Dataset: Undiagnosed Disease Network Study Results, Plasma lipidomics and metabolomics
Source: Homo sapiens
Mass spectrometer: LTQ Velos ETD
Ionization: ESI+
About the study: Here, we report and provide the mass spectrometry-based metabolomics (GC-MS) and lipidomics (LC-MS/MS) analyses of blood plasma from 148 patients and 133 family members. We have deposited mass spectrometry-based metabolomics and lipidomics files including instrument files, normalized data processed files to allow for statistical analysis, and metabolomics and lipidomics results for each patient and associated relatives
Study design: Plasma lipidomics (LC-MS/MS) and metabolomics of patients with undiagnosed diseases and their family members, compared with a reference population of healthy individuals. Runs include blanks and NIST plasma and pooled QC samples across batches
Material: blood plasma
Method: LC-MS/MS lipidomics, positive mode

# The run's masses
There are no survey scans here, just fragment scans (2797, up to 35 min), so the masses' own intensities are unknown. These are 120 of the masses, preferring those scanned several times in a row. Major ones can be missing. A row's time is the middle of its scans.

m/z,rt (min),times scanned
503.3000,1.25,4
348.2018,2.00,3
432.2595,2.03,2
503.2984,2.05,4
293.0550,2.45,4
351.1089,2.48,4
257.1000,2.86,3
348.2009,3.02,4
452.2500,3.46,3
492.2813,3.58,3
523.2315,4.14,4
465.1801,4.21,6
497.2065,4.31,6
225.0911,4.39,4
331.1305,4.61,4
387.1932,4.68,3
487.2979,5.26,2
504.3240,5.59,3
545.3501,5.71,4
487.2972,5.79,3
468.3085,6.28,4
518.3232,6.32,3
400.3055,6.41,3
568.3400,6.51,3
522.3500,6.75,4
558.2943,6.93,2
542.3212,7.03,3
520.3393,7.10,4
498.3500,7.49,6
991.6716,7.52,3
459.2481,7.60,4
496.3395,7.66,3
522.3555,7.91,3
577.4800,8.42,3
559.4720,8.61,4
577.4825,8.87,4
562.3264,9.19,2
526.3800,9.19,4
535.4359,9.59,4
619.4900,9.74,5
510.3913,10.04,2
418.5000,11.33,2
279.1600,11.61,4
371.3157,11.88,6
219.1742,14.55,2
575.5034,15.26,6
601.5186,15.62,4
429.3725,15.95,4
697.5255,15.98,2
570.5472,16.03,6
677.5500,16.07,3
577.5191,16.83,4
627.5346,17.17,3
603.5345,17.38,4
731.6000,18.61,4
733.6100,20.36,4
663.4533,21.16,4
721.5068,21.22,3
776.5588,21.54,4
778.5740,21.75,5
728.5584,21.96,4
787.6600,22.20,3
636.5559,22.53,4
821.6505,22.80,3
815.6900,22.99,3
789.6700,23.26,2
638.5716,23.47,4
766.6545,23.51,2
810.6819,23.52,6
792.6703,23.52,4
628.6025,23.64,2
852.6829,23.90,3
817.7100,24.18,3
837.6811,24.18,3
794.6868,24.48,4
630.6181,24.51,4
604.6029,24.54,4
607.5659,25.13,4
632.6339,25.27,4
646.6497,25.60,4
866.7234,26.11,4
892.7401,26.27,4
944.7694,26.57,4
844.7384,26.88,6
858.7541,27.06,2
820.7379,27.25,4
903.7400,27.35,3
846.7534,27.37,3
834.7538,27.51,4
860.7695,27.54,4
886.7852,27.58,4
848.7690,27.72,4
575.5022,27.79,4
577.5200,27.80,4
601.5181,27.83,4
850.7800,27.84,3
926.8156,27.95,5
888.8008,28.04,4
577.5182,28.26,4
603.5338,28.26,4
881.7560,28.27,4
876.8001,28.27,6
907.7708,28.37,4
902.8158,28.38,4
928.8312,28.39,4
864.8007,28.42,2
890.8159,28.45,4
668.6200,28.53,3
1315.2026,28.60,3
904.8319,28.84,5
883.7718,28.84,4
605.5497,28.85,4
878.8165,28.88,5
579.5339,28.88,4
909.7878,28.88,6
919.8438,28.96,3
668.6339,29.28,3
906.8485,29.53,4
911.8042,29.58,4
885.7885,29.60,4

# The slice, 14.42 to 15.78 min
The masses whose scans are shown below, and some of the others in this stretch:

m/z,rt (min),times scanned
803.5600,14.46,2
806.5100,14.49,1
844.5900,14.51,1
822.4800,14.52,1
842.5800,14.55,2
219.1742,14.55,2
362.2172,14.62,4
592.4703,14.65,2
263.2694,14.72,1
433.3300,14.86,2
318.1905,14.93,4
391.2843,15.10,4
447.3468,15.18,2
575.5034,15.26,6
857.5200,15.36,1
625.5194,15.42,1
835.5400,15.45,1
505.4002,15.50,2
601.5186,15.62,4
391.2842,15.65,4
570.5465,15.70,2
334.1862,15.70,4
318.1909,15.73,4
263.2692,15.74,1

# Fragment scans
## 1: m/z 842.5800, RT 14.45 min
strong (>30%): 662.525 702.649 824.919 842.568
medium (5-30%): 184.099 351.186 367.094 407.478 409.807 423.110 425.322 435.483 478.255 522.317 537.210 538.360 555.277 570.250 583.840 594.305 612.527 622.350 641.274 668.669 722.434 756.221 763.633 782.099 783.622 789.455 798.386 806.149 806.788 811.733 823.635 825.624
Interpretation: Ion formula probably C50H76N5O6+. Another ion of the same compound would help confirm this. Some main peaks are unassigned, so the spectrum may be mixed.

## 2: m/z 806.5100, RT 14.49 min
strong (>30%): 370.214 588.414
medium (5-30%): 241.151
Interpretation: Ion C48H69N3NaO6+, likely [M+Na]+ of C48H69N3O6; structure open. A better scan would help confirm this. Estimated probability 0.70.
Chance of each structure for C48H69N3O6 [M+Na]+: 0.28 Irganox 3114, CC(C)(C)c1cc(Cn2c(=O)n(Cc3cc(C(C)(C)C)c(O)c(C(C)(C)C)c3)c(=O)n(Cc3cc(C(C)(C)C)c(O)c(C(C)(C)C)c3)c2=O)cc(C(C)(C)C)c1O; 0.72 something else

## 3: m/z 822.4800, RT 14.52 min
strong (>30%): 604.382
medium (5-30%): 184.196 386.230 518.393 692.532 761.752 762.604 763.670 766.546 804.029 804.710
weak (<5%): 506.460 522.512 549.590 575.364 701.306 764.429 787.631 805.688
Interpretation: Ion formula probably C48H69KN3O6+. Another ion of the same compound would help confirm this.

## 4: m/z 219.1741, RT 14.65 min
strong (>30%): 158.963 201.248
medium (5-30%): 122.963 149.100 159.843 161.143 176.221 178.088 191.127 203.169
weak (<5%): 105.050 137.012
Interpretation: Ion formula probably C15H23O+. A better scan would help confirm this. Some main peaks are unassigned, so the spectrum may be mixed.

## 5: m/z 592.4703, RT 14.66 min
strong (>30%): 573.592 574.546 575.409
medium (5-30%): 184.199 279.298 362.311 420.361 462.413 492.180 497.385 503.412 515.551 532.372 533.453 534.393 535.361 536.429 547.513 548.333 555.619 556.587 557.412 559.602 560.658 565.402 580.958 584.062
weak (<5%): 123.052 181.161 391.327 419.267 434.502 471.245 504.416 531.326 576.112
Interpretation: Ion formula C32H67NO6P+; adduct and structure open. A better scan would help confirm this. Some main peaks are unassigned, so the spectrum may be mixed.

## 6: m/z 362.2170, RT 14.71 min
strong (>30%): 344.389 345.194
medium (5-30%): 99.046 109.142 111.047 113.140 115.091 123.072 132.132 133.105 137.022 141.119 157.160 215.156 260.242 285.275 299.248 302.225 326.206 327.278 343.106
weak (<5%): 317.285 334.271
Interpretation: Ion formula C17H32NO7+; adduct and structure open. A better scan would help confirm this. Some main peaks are unassigned, so the spectrum may be mixed.

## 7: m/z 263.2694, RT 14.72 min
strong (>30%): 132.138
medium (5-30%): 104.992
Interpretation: Ion formula probably C14H35N2O2+. Estimated probability 0.74.

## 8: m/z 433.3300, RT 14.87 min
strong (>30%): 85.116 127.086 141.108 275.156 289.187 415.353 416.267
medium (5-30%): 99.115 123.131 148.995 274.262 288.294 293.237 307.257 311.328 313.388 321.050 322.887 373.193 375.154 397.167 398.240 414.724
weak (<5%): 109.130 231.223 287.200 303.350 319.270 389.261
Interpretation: Ion formula probably C27H45O4+. A better scan would help confirm this. Some main peaks are unassigned, so the spectrum may be mixed.

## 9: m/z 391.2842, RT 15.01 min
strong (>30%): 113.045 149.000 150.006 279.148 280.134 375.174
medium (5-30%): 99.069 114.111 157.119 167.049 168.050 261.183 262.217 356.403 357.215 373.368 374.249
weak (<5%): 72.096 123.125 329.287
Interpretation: Ion formula probably C24H39O4+. A better scan would help confirm this. Some main peaks are unassigned, so the spectrum may be mixed.

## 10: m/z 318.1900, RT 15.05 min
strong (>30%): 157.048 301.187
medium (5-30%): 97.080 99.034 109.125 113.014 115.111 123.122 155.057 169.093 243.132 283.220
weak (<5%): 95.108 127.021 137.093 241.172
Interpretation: Ion formula C15H28NO6+; adduct and structure open. A better scan would help confirm this.

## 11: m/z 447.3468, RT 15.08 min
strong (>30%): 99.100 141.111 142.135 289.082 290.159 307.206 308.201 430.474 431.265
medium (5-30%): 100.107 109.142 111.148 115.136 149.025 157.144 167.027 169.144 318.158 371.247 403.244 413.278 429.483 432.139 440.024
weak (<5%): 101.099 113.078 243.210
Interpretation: Ion formula probably C28H47O4+. A better scan would help confirm this. Some main peaks are unassigned, so the spectrum may be mixed.

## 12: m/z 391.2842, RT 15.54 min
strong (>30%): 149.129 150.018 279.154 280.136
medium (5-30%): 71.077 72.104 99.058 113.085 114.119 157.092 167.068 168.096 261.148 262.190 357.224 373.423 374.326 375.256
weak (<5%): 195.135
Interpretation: Ion formula probably C24H39O4+. Some main peaks are unassigned, so the spectrum may be mixed.

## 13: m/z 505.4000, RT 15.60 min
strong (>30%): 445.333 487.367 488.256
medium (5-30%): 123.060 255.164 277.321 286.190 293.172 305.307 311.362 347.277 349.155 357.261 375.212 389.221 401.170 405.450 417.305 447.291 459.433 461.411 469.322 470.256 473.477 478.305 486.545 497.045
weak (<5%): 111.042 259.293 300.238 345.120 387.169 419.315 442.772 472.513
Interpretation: Ion formula probably C30H53N2O4+. A better scan would help confirm this.

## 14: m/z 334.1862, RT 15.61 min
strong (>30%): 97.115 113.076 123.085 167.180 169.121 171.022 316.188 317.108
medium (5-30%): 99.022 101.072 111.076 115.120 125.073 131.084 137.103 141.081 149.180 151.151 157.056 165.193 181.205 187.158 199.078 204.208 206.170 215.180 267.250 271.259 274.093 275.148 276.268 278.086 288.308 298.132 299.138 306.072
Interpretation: Ion formula probably C15H28NO7+. A better scan would help confirm this. Some main peaks are unassigned, so the spectrum may be mixed.

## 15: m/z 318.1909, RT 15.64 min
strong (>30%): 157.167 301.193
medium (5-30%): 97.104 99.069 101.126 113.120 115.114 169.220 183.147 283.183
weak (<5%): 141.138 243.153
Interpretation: Ion formula C15H28NO6+; adduct and structure open. A better scan would help confirm this. Some main peaks are unassigned, so the spectrum may be mixed.

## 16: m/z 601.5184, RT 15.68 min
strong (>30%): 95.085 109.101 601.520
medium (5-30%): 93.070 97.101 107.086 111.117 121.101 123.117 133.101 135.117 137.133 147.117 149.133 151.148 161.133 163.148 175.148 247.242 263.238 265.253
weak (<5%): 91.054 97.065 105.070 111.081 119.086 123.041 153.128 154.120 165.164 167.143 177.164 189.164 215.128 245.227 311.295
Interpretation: Ion C39H69O4+, likely [M+H-H2O]+ of C39H70O5; structure open. Estimated probability 0.83.

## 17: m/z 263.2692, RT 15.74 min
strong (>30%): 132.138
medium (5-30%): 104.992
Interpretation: Ion formula probably C14H35N2O2+. Estimated probability 0.74.

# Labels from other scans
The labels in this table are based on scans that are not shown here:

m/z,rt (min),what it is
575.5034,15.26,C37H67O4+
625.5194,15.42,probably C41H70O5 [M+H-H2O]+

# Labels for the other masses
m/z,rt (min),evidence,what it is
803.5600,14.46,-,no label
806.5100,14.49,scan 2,probably C48H69N3O6 [M+Na]+
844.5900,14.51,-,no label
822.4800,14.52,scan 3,tentatively C48H69KN3O6+
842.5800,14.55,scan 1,tentatively C50H76N5O6+ (the spectrum may be mixed)
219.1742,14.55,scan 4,tentatively C15H23O+ (the spectrum may be mixed)
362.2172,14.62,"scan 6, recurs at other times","probably C17H32NO7+ (the spectrum may be mixed) (perhaps background, or a peak's tail)"
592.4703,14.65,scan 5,probably C32H67NO6P+ (the spectrum may be mixed)
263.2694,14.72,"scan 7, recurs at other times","tentatively C14H35N2O2+ (perhaps background, or a peak's tail)"
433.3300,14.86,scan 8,tentatively C27H45O4+ (the spectrum may be mixed)
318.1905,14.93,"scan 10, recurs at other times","probably C15H28NO6+ (perhaps background, or a peak's tail)"
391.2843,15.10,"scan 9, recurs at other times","tentatively C24H39O4+ (the spectrum may be mixed) (perhaps background, or a peak's tail)"
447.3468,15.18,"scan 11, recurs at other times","tentatively C28H47O4+ (the spectrum may be mixed) (perhaps background, or a peak's tail)"
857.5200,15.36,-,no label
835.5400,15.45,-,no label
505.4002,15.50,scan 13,tentatively C30H53N2O4+
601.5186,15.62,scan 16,probably C39H70O5 [M+H-H2O]+
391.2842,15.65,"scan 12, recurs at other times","tentatively C24H39O4+ (the spectrum may be mixed) (perhaps background, or a peak's tail)"
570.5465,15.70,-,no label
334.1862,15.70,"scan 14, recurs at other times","tentatively C15H28NO7+ (the spectrum may be mixed) (perhaps background, or a peak's tail)"
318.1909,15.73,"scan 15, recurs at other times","probably C15H28NO6+ (the spectrum may be mixed) (perhaps background, or a peak's tail)"
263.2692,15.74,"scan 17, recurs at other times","tentatively C14H35N2O2+ (perhaps background, or a peak's tail)"